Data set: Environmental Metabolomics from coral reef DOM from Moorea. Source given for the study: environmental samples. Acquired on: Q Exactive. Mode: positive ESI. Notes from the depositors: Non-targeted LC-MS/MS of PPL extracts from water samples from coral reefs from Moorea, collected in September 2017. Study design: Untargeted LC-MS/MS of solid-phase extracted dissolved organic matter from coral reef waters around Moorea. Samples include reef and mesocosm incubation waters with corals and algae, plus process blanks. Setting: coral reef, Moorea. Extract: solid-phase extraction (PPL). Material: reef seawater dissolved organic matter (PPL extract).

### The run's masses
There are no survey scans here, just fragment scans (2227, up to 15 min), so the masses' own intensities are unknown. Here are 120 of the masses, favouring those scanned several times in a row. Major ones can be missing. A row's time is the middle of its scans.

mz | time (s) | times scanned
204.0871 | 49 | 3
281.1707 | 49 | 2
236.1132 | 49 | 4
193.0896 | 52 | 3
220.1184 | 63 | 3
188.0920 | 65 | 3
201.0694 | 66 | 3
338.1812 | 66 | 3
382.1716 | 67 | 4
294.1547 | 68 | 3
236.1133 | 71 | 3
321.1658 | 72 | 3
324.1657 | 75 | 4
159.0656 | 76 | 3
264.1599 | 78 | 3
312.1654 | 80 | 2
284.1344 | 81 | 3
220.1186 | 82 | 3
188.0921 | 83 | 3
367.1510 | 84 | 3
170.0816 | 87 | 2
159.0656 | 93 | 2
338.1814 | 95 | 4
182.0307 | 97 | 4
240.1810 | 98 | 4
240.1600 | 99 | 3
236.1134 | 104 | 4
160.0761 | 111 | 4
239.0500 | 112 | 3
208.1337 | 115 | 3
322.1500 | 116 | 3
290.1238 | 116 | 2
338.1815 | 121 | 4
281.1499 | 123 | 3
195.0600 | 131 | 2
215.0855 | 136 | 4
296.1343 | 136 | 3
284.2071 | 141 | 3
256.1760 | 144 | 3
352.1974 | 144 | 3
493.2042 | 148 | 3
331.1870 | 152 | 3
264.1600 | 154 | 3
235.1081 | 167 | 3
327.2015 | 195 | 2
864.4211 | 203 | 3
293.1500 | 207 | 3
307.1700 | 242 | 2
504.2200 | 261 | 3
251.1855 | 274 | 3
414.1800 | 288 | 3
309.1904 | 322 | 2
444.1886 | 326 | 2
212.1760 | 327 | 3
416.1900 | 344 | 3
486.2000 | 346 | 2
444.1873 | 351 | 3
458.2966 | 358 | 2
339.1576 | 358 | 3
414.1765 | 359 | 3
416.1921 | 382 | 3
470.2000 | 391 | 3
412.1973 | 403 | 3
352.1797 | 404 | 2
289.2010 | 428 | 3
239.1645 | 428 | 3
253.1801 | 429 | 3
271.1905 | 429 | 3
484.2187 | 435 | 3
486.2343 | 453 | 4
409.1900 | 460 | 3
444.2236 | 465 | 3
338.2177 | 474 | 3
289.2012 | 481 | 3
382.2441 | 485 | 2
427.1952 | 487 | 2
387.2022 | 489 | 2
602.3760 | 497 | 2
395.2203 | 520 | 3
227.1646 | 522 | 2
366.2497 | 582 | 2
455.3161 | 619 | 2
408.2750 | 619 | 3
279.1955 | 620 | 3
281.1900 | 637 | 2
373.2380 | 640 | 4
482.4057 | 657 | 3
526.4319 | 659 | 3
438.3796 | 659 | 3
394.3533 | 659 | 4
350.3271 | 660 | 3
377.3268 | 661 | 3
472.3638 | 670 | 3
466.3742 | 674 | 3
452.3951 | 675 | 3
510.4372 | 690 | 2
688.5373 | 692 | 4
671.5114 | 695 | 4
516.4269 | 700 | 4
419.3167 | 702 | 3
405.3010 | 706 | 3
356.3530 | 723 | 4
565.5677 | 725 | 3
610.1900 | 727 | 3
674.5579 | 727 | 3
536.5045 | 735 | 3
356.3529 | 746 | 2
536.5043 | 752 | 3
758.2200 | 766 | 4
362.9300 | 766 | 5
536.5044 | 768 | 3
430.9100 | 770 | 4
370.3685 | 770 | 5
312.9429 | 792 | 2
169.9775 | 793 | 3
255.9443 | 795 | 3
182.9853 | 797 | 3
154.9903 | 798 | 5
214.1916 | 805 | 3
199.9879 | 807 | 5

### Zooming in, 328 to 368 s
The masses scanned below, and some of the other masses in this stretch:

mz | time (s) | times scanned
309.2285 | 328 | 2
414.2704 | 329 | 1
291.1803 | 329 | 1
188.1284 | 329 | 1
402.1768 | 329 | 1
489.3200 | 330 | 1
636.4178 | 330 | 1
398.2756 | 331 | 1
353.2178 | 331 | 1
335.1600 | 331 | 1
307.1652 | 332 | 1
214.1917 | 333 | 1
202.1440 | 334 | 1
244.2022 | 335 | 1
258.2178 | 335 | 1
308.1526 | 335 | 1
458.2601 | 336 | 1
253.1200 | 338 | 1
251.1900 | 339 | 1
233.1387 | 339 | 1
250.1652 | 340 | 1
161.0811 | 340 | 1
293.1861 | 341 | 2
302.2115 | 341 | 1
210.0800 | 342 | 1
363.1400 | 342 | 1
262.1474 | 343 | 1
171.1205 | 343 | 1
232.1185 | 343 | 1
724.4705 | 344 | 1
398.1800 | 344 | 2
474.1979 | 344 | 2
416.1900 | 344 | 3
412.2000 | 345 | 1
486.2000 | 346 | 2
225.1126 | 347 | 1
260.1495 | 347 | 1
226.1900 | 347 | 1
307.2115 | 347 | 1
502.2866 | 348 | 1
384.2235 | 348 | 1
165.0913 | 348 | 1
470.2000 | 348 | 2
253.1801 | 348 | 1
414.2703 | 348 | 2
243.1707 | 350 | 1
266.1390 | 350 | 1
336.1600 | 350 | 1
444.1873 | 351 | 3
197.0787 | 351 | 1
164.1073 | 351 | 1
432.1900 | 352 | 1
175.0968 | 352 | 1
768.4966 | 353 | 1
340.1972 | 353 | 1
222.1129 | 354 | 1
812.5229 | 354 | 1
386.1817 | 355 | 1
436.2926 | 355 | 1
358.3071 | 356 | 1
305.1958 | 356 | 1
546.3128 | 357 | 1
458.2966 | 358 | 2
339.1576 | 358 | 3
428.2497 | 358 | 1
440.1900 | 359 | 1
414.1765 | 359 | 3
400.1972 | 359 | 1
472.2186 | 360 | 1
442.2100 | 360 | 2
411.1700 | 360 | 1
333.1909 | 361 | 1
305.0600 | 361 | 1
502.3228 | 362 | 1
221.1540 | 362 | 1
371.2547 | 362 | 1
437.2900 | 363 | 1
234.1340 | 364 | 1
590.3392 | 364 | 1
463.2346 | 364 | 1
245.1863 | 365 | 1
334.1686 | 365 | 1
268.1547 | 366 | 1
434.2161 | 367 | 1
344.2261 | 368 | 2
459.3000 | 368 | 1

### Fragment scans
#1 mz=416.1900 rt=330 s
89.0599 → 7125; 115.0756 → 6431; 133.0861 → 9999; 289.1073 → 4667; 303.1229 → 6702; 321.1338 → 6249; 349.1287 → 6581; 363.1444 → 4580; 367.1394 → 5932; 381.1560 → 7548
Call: Fragments with one fitting formula: 133.0861 C6H13O3+, 115.0756 C6H11O2+, 89.0599 C4H9O2+. Possible markers: 133.0861 (polyethylene glycol unit), 89.0599 (polyethylene glycol unit). No confident formula. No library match.

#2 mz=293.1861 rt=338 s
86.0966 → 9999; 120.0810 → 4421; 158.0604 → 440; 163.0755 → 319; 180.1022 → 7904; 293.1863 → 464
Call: Tentatively COC(=O)C(Cc1ccccc1)NC(=O)C(N)CC(C)C or a related isomer (C16H24N2O3, [M+H]+).
Candidates for C16H24N2O3 [M+H]+, with the chance of each: 39% COC(=O)C(Cc1ccccc1)NC(=O)C(N)CC(C)C; 61% other
Peak assignments: 293.1863 C16H25N2O3+ (precursor); 180.1022 C10H14NO2+; 158.0604 C10H8NO+; 120.0810 C8H10N+; 86.0966 C5H12N+

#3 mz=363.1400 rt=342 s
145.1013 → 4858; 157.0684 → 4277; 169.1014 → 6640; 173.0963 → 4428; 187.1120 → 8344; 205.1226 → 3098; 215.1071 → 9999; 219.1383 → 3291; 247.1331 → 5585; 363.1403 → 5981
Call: Fragments with one fitting formula: 169.1014 C13H13+, 145.1013 C11H13+. No confident formula. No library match.

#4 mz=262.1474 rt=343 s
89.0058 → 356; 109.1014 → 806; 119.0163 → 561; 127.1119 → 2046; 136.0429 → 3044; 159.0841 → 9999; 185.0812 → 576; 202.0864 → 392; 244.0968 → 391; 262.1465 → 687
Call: Best formula C12H23NO3S as [M+H]+; not identified further.
Peak assignments: 262.1465 C12H24NO3S+ (precursor); 159.0841 C8H15OS+; 136.0429 C4H10NO2S+; 127.1119 C8H15O+; 119.0163 C4H7O2S+; 109.1014 C8H13+

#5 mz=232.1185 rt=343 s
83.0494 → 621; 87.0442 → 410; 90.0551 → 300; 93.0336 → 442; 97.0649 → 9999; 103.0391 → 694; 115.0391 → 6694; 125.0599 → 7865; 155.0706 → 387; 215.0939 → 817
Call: C10H18NO5+; most likely C10H14O5 as [M+NH4]+. No structure assigned.
Peak assignments: 125.0599 C7H9O2+; 115.0391 C5H7O3+; 103.0391 C4H7O3+; 97.0649 C6H9O+; 93.0336 C6H5O+; 87.0442 C4H7O2+; 83.0494 C5H7O+

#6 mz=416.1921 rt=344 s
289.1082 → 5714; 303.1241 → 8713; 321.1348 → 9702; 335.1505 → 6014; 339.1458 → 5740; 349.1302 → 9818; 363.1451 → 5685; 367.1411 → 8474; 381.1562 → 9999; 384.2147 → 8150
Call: Composition C19H30NO9+; not identified further.

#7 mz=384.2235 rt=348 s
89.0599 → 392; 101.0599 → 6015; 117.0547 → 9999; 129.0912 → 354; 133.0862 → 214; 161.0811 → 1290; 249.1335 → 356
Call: C16H34NO9+; most likely C16H30O9 as [M+NH4]+. No structure assigned.
Candidates for C16H30O9 [M+NH4]+, with the chance of each: 10% CCOC(=O)CCOCCOCCOCCOCCOCC(=O)OC; 5% COC(=O)COCCOCCOCCOCCOCCOCC(C)=O (in silico); 85% other
Peak assignments: 161.0811 C7H13O4+; 117.0547 C5H9O3+; 101.0599 C5H9O2+

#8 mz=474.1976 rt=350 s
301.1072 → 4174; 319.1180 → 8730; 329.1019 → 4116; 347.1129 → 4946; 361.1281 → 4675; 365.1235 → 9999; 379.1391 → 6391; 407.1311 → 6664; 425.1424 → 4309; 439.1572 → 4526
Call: Composition C21H32NO11+; not identified further.
Peak assignments: 379.1391 C19H23O8+; 365.1235 C18H21O8+; 361.1281 C19H21O7+; 347.1129 C18H19O7+; 329.1019 C18H17O6+

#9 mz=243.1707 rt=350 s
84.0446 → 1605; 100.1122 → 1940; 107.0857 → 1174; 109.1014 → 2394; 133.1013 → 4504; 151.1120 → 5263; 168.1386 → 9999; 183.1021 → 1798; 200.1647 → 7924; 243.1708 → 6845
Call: Best ion formula, uncertain: C12H23N2O3+.
Peak assignments: 243.1708 C12H23N2O3+ (precursor); 200.1647 C11H22NO2+ loss of HNCO; 183.1021 C10H15O3+ loss of C2H8N2; 168.1386 C10H18NO+ loss of C2H5NO2; 151.1120 C10H15O+ loss of C2H8N2O2; 133.1013 C10H13+; 109.1014 C8H13+; 107.0857 C8H11+; 100.1122 C6H14N+; 84.0446 C4H6NO+

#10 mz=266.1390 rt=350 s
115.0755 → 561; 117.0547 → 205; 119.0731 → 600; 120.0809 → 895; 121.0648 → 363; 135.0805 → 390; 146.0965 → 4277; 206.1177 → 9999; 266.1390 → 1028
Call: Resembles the [M+H]+ spectrum of a known compound (CC(Cc1ccccc1)NC(CC(=O)O)C(=O)O, m/z 252.1230); the precursor differs by +CH2. Formula C14H19NO4, [M+H]+. Reads as one more CH2 (methylated form or homolog). The link is tentative.
Peak assignments: 266.1390 C14H20NO4+ (precursor); 206.1177 C12H16NO2+ loss of C2H4O2; 146.0965 C10H12N+; 135.0805 C9H11O+; 121.0648 C8H9O+; 120.0809 C8H10N+

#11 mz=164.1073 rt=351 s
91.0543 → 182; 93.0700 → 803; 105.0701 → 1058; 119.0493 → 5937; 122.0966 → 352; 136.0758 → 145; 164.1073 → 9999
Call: Composition C10H14NO+; not identified further.
Peak assignments: 164.1073 C10H14NO+ (precursor); 122.0966 C8H12N+ loss of C2H2O; 119.0493 C8H7O+ loss of C2H7N; 105.0701 C8H9+ loss of C2H5NO; 93.0700 C7H9+ loss of C3H5NO

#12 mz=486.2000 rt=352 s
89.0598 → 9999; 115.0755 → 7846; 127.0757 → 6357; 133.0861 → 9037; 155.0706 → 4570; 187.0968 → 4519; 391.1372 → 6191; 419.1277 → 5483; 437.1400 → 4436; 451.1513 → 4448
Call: Fragments with one fitting formula: 155.0706 C8H11O3+, 133.0861 C6H13O3+, 127.0757 C7H11O2+, 115.0755 C6H11O2+, 89.0598 C4H9O2+. Possible markers: 133.0861 (polyethylene glycol unit), 89.0598 (polyethylene glycol unit). No confident formula. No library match.

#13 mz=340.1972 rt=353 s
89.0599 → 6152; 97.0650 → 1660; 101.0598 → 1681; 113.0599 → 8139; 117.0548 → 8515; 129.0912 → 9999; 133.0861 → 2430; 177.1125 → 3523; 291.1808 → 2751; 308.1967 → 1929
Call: C14H30NO8+; most likely C14H26O8 as [M+NH4]+. No structure assigned.
Peak assignments: 177.1125 C8H17O4+; 133.0861 C6H13O3+; 129.0912 C7H13O2+; 117.0548 C5H9O3+; 113.0599 C6H9O2+; 101.0598 C5H9O2+; 97.0650 C6H9O+; 89.0599 C4H9O2+

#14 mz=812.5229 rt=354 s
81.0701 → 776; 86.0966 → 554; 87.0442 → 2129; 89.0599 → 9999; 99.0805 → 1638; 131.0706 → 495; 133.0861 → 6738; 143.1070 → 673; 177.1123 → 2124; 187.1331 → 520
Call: C36H78NO18+; most likely C36H74O18 as [M+NH4]+. No structure assigned. Likely class: Organooxygen compounds.
Peak assignments: 187.1331 C10H19O3+; 177.1123 C8H17O4+; 143.1070 C8H15O2+; 133.0861 C6H13O3+; 131.0706 C6H11O3+; 99.0805 C6H11O+; 89.0599 C4H9O2+; 87.0442 C4H7O2+; 81.0701 C6H9+

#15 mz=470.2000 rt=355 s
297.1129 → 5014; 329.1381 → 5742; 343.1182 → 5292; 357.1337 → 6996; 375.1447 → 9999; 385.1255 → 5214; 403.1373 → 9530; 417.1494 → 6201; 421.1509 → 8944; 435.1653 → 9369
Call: Best ion formula, uncertain: C20H33NNaO10+. Another ion of the same compound would help confirm this.
Peak assignments: 375.1447 C20H23O7+; 343.1182 C19H19O6+; 329.1381 C19H21O5+; 297.1129 C18H17O4+

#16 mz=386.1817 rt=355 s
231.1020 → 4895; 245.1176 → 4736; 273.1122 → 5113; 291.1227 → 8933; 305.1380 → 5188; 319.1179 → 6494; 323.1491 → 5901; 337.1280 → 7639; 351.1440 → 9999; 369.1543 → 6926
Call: Composition C18H28NO8+; not identified further.
Peak assignments: 369.1543 C18H25O8+ loss of NH3; 351.1440 C18H23O7+ loss of H2O + NH3; 337.1280 C17H21O7+; 323.1491 C17H23O6+ loss of CH5NO2; 319.1179 C17H19O6+; 305.1380 C17H21O5+; 291.1227 C16H19O5+; 273.1122 C16H17O4+; 245.1176 C15H17O3+

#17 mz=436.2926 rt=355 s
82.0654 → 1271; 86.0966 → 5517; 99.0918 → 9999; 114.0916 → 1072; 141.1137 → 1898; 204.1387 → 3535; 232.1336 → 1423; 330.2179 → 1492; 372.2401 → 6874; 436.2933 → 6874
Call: Tentative formulas, best first: C22H38N5O4+ 0.55. Top candidate: [M+H]+ of C22H37N5O4. Under C22H38N5O4+: assigned ions: 372.2401 C20H30N5O2+, 330.2179 C19H28N3O2+, 232.1336 C14H18NO2+, 204.1387 C13H18NO+, 141.1137 C6H13N4+, 114.0916 C6H12NO+, 99.0918 C5H11N2+, 86.0966 C5H12N+, 82.0654 C5H8N+. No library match.

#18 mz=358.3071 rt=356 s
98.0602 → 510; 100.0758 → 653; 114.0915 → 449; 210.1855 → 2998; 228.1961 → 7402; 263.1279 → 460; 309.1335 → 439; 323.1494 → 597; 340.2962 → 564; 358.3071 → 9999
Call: Best ion formula, uncertain: C19H40N3O3+.
Peak assignments: 358.3071 C19H40N3O3+ (precursor); 340.2962 C19H38N3O2+ loss of H2O; 228.1961 C13H26NO2+; 210.1855 C13H24NO+; 114.0915 C6H12NO+; 100.0758 C5H10NO+; 98.0602 C5H8NO+

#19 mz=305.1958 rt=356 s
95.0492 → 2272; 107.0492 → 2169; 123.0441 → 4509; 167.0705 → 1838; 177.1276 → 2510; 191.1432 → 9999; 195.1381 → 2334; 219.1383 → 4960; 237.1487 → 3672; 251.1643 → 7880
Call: C15H29O6+; most likely C15H28O6 as [M+H]+. No structure assigned.
Peak assignments: 251.1643 C15H23O3+ loss of 3 H2O; 237.1487 C14H21O3+; 219.1383 C14H19O2+; 195.1381 C12H19O2+; 191.1432 C13H19O+; 177.1276 C12H17O+; 167.0705 C9H11O3+; 123.0441 C7H7O2+; 107.0492 C7H7O+; 95.0492 C6H7O+

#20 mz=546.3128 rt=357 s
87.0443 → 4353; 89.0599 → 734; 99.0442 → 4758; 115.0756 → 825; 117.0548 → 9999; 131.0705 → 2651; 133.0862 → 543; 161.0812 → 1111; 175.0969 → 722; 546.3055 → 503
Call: C23H48NO13+; most likely C23H44O13 as [M+NH4]+. No structure assigned. Likely class: Carboxylic acids and derivatives.
Candidates for C23H44O13 [M+NH4]+, with the chance of each: 18% COC(=O)CCOCCOCCOCCOCCOCCOCCOCCOCCOCCC(=O)O; 6% COC(=O)CCOCCOCCOCCOCCOCCOCCOCCOCCOCC(=O)OC; 76% other
Peak assignments: 175.0969 C8H15O4+; 161.0812 C7H13O4+; 133.0862 C6H13O3+; 131.0705 C6H11O3+; 117.0548 C5H9O3+; 115.0756 C6H11O2+; 99.0442 C5H7O2+; 89.0599 C4H9O2+; 87.0443 C4H7O2+

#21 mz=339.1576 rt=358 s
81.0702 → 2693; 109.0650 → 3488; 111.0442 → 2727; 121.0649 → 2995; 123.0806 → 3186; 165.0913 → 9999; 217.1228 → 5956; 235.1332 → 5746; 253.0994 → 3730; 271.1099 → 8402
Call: Best ion formula, uncertain: C19H24NaO4+. Another ion of the same compound would help confirm this.
Peak assignments: 235.1332 C14H19O3+; 217.1228 C14H17O2+; 165.0913 C10H13O2+; 123.0806 C8H11O+; 121.0649 C8H9O+; 111.0442 C6H7O2+; 109.0650 C7H9O+; 81.0702 C6H9+

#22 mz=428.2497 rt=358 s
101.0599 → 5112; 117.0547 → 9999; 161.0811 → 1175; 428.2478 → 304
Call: C18H38NO10+; most likely C18H34O10 as [M+NH4]+. No structure assigned.
Candidates for C18H34O10 [M+NH4]+, with the chance of each: 7% COC(=O)COCCOCCOCCOCCOCCOCCOCC(C)=O (in silico); 6% CCOC(=O)CCOCCOCCOCCOCCOCCOCC(=O)OC; 87% other
Peak assignments: 428.2478 C18H38NO10+ (precursor); 161.0811 C7H13O4+; 117.0547 C5H9O3+; 101.0599 C5H9O2+

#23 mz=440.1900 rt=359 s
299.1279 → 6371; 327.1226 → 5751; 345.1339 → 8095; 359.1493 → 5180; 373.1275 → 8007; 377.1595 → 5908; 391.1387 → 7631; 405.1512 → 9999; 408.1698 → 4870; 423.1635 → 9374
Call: C21H30NO9+; most likely C21H26O9 as [M+NH4]+. No structure assigned.
Peak assignments: 391.1387 C20H23O8+; 377.1595 C20H25O7+ loss of CH5NO2; 359.1493 C20H23O6+; 345.1339 C19H21O6+; 327.1226 C19H19O5+; 299.1279 C18H19O4+

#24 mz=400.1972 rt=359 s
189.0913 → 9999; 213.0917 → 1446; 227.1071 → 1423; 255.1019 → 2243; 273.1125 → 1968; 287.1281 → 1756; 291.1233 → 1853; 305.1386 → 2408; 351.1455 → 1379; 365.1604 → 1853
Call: C19H30NO8+; most likely C19H26O8 as [M+NH4]+. No structure assigned.
Peak assignments: 365.1604 C19H25O7+ loss of H2O + NH3; 305.1386 C17H21O5+; 291.1233 C16H19O5+; 287.1281 C17H19O4+; 273.1125 C16H17O4+; 255.1019 C16H15O3+; 213.0917 C14H13O2+; 189.0913 C12H13O2+

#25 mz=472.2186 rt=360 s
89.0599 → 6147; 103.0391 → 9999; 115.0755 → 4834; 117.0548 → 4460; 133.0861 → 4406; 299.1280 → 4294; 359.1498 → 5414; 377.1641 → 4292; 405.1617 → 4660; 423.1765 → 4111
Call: Composition C22H34NO10+; not identified further. This scan alone may not settle the call.

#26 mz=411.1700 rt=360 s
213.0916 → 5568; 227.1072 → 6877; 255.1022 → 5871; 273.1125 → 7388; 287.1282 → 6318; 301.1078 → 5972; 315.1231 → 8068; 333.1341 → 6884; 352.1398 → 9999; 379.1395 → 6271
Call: Likely calcium adduct ion: CaC16H34NO6Cl+.

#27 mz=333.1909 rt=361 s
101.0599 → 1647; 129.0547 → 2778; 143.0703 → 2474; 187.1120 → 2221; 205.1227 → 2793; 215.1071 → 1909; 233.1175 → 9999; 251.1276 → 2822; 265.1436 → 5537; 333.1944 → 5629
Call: Tentative formulas, best first: C16H29O7+ 0.83. Top candidate: [M+H]+ of C16H28O7. Under C16H29O7+: assigned product ions: 265.1436 C15H21O4+, 251.1276 C14H19O4+, 233.1175 C14H17O3+, 215.1071 C14H15O2+, 205.1227 C13H17O2+, 187.1120 C13H15O+, 143.0703 C7H11O3+, 129.0547 C6H9O3+, 101.0599 C5H9O2+. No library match.

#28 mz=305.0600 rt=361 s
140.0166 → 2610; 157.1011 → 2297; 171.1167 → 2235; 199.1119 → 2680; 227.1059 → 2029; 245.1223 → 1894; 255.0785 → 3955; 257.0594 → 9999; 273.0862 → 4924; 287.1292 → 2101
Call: Fragments with one fitting formula: 157.1011 C12H13+. No confident formula. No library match.

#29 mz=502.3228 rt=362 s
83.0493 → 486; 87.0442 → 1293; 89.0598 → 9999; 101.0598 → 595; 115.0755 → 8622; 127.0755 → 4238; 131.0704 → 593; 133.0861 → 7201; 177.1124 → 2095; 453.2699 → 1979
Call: C22H48NO11+; most likely C22H44O11 as [M+NH4]+. No structure assigned. Likely class: Organooxygen compounds.
Peak assignments: 453.2699 C21H41O10+; 177.1124 C8H17O4+; 133.0861 C6H13O3+; 131.0704 C6H11O3+; 127.0755 C7H11O2+; 115.0755 C6H11O2+; 101.0598 C5H9O2+; 89.0598 C4H9O2+; 87.0442 C4H7O2+; 83.0493 C5H7O+

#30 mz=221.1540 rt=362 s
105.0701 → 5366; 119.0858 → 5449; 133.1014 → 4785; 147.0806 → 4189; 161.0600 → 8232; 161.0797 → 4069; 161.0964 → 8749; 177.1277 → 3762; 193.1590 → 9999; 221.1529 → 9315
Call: Composition C14H21O2+; not identified further.
Peak assignments: 221.1529 C14H21O2+ (precursor); 193.1590 C13H21O+ loss of CO; 177.1277 C12H17O+ loss of C2H4O; 161.0964 C11H13O+ loss of C3H8O; 147.0806 C10H11O+ loss of C4H10O; 133.1014 C10H13+ loss of C4H8O2; 119.0858 C9H11+; 105.0701 C8H9+

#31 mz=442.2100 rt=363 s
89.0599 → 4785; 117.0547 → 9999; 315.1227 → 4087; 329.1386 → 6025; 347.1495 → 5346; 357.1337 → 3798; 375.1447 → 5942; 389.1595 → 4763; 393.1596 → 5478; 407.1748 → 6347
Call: Fragments with one fitting formula: 117.0547 C5H9O3+, 89.0599 C4H9O2+. Possible markers: 89.0599 (polyethylene glycol unit). No confident formula. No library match.

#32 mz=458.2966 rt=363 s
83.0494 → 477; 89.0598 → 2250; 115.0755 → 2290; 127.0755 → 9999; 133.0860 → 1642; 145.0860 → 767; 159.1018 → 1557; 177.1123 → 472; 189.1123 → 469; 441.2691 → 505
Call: C20H44NO10+; most likely C20H40O10 as [M+NH4]+. No structure assigned.
Peak assignments: 441.2691 C20H41O10+ loss of NH3; 189.1123 C9H17O4+; 177.1123 C8H17O4+; 159.1018 C8H15O3+; 145.0860 C7H13O3+; 133.0860 C6H13O3+; 127.0755 C7H11O2+; 115.0755 C6H11O2+; 89.0598 C4H9O2+; 83.0494 C5H7O+

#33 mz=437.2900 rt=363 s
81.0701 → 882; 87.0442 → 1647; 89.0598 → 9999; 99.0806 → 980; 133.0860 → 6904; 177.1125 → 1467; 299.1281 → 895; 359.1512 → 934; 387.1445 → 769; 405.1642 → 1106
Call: Best ion formula, uncertain: C25H41O6+.
Peak assignments: 99.0806 C6H11O+; 87.0442 C4H7O2+; 81.0701 C6H9+

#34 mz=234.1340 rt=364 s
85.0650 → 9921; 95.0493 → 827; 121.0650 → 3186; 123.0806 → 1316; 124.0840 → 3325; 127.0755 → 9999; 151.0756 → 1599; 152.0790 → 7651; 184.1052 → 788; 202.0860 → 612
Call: Best ion formula, uncertain: C10H20NO5+.
Peak assignments: 151.0756 C9H11O2+; 127.0755 C7H11O2+; 123.0806 C8H11O+; 121.0650 C8H9O+; 95.0493 C6H7O+; 85.0650 C5H9O+

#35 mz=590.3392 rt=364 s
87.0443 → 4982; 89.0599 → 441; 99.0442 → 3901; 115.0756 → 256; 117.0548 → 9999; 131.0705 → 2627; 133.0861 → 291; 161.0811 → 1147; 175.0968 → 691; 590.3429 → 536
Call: C25H52NO14+; most likely C25H48O14 as [M+NH4]+. No structure assigned.
Candidates for C25H48O14 [M+NH4]+, with the chance of each: 26% COC(=O)CCOCCOCCOCCOCCOCCOCCOCCOCCOCCOCCC(=O)O; 5% CC(=O)OCCOCCOCCOCCOCCOCCOCCOCCOCCOCCOCCC(=O)O; 3% COC(=O)CCOCCOCCOCCOCCOCCOCCOCCOCCOCCOCC(=O)OC; 66% other
Peak assignments: 590.3429 C25H52NO14+ (precursor); 175.0968 C8H15O4+; 161.0811 C7H13O4+; 131.0705 C6H11O3+; 117.0548 C5H9O3+; 99.0442 C5H7O2+; 89.0599 C4H9O2+; 87.0443 C4H7O2+

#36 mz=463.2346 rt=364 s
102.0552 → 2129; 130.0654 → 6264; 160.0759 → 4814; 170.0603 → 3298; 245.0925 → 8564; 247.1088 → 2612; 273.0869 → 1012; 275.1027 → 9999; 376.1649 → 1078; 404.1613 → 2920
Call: Best ion formula, uncertain: C26H31N4O4+.
Peak assignments: 404.1613 C23H22N3O4+ loss of C3H9N; 275.1027 C14H15N2O4+; 273.0869 C14H13N2O4+; 247.1088 C13H15N2O3+; 245.0925 C13H13N2O3+; 170.0603 C11H8NO+; 160.0759 C10H10NO+; 130.0654 C9H8N+; 102.0552 C4H8NO2+

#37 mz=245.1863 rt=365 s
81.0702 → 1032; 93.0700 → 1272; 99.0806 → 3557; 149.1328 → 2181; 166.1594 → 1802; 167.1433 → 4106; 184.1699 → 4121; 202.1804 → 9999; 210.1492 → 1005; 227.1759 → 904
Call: C12H25N2O3+; most likely C12H24N2O3 as [M+H]+. No structure assigned.
Candidates for C12H24N2O3 [M+H]+, with the chance of each: 19% 11-(carbamoylamino)undecanoic acid, NC(=O)NCCCCCCCCCCC(=O)O; 81% other
Peak assignments: 227.1759 C12H23N2O2+ loss of H2O; 210.1492 C12H20NO2+ loss of H2O + NH3; 202.1804 C11H24NO2+ loss of HNCO; 184.1699 C11H22NO+ loss of CH3NO2; 167.1433 C11H19O+ loss of CH6N2O2; 166.1594 C11H20N+ loss of CH5NO3; 149.1328 C11H17+; 99.0806 C6H11O+; 93.0700 C7H9+; 81.0702 C6H9+

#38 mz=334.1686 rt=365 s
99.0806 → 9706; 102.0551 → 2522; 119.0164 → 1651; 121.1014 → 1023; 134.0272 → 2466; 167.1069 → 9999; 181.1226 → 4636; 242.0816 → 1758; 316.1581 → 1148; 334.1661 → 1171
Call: Best ion formula, uncertain: C15H28NO5S+.
Peak assignments: 334.1661 C15H28NO5S+ (precursor); 316.1581 C15H26NO4S+ loss of H2O; 181.1226 C11H17O2+; 167.1069 C10H15O2+; 134.0272 C4H8NO2S+; 121.1014 C9H13+; 119.0164 C4H7O2S+; 102.0551 C4H8NO2+; 99.0806 C6H11O+

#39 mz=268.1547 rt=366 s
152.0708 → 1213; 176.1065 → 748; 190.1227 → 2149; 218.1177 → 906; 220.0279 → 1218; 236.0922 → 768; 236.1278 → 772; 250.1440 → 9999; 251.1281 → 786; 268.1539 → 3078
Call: Composition C14H22NO4+; not identified further.
Peak assignments: 268.1539 C14H22NO4+ (precursor); 251.1281 C14H19O4+ loss of NH3; 250.1440 C14H20NO3+ loss of H2O; 236.1278 C13H18NO3+ loss of CH4O; 218.1177 C13H16NO2+; 190.1227 C12H16NO+ loss of C2H6O3; 176.1065 C11H14NO+ loss of C3H8O3; 152.0708 C8H10NO2+

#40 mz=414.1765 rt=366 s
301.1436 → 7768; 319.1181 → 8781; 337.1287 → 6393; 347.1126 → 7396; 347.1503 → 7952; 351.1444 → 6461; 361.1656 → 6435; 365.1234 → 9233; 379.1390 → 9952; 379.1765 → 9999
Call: C19H28NO9+; most likely C19H24O9 as [M+NH4]+. No structure assigned.
Peak assignments: 379.1390 C19H23O8+ loss of H2O + NH3; 365.1234 C18H21O8+; 351.1444 C18H23O7+ loss of CH5NO2; 347.1126 C18H19O7+; 337.1287 C17H21O7+ loss of C2H7NO2; 319.1181 C17H19O6+; 301.1436 C18H21O4+

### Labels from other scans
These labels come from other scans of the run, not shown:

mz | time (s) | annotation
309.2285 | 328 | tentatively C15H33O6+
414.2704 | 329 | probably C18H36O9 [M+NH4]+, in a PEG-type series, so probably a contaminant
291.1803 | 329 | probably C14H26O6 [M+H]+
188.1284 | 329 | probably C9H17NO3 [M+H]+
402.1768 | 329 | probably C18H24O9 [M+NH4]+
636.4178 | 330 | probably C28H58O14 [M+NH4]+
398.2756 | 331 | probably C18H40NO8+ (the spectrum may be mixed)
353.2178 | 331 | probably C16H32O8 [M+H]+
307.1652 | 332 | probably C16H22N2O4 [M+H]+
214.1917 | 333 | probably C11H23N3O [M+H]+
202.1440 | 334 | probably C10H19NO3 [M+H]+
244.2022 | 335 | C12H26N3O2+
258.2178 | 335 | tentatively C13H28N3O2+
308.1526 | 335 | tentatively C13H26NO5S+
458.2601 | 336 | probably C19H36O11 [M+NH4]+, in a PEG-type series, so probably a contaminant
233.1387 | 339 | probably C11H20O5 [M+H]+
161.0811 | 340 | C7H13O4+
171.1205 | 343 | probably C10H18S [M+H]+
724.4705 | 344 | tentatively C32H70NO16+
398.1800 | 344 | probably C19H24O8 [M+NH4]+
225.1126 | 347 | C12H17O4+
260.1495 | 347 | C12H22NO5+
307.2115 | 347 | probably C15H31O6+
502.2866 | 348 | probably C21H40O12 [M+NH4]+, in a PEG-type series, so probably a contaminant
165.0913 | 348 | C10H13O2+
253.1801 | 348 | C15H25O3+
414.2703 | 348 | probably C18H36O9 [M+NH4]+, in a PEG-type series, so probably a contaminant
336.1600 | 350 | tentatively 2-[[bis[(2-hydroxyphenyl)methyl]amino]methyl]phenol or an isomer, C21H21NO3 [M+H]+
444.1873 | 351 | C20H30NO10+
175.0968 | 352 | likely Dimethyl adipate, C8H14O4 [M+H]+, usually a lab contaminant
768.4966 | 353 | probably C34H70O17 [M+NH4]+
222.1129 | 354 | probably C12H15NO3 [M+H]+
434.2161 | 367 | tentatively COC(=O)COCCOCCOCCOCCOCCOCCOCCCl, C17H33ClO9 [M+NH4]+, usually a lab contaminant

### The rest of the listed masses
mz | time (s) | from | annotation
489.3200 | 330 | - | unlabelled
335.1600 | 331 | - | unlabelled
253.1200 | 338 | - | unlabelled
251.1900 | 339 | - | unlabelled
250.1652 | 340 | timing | probably [M+NH4]+ of the molecule that gives 233.1387 (C11H20O5)
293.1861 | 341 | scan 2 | tentatively COC(=O)C(Cc1ccccc1)NC(=O)C(N)CC(C)C or an isomer, C16H24N2O3 [M+H]+
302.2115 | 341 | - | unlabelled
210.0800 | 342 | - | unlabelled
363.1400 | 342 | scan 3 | unlabelled
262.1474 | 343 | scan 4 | probably C12H23NO3S [M+H]+
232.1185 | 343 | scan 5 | probably C10H14O5 [M+NH4]+
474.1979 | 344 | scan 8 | C21H32NO11+
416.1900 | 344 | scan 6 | probably C19H30NO9+
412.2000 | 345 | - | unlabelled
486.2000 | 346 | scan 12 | unlabelled
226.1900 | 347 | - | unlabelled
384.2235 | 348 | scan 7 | probably C16H30O9 [M+NH4]+, in a PEG-type series, so probably a contaminant
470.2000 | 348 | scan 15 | tentatively C20H33NNaO10+
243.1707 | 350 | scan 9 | tentatively C12H23N2O3+
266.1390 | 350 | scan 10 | probably C14H19NO4 [M+H]+
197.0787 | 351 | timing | probably [M+Na]+ of the molecule that gives 175.0968 (likely Dimethyl adipate), usually a lab contaminant
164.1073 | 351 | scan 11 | C10H14NO+
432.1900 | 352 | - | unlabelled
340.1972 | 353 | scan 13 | probably C14H26O8 [M+NH4]+, in a PEG-type series, so probably a contaminant
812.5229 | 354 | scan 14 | probably C36H74O18 [M+NH4]+
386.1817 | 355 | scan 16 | C18H28NO8+
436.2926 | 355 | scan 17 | unlabelled
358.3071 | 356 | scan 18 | tentatively C19H40N3O3+
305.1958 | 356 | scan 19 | probably C15H28O6 [M+H]+
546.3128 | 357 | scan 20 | probably C23H44O13 [M+NH4]+, in a PEG-type series, so probably a contaminant
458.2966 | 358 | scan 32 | probably C20H40O10 [M+NH4]+, in a PEG-type series, so probably a contaminant
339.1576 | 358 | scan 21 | tentatively C19H24NaO4+
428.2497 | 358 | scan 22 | probably C18H34O10 [M+NH4]+, in a PEG-type series, so probably a contaminant
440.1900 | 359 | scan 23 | probably C21H26O9 [M+NH4]+
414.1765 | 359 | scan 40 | probably C19H24O9 [M+NH4]+
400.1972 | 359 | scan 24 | probably C19H26O8 [M+NH4]+
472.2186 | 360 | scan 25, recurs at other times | probably C22H34NO10+ (perhaps background, or a peak's tail)
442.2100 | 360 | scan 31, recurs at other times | unlabelled (perhaps background, or a peak's tail)
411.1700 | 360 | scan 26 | probably a calcium adduct ion
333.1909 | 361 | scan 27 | unlabelled
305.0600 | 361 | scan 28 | unlabelled
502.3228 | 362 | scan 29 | probably C22H44O11 [M+NH4]+, in a PEG-type series, so probably a contaminant
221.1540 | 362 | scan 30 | C14H21O2+
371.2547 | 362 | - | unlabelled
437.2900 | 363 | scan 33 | tentatively C25H41O6+
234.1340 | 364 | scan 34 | tentatively C10H20NO5+
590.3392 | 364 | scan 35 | probably C25H48O14 [M+NH4]+, in a PEG-type series, so probably a contaminant
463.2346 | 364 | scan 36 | tentatively C26H31N4O4+
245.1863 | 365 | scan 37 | probably C12H24N2O3 [M+H]+
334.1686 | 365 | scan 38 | tentatively C15H28NO5S+
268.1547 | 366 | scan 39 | C14H22NO4+
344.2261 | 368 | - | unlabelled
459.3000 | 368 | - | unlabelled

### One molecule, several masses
- At 339 s, 2 masses probably come from one molecule, C11H20O5: 233.1387 [M+H]+ and 250.1652 [M+NH4]+.
- At 352 s, 2 masses probably come from one molecule, likely Dimethyl adipate (C8H14O4), usually a lab contaminant: 175.0968 [M+H]+ and 197.0787 [M+Na]+.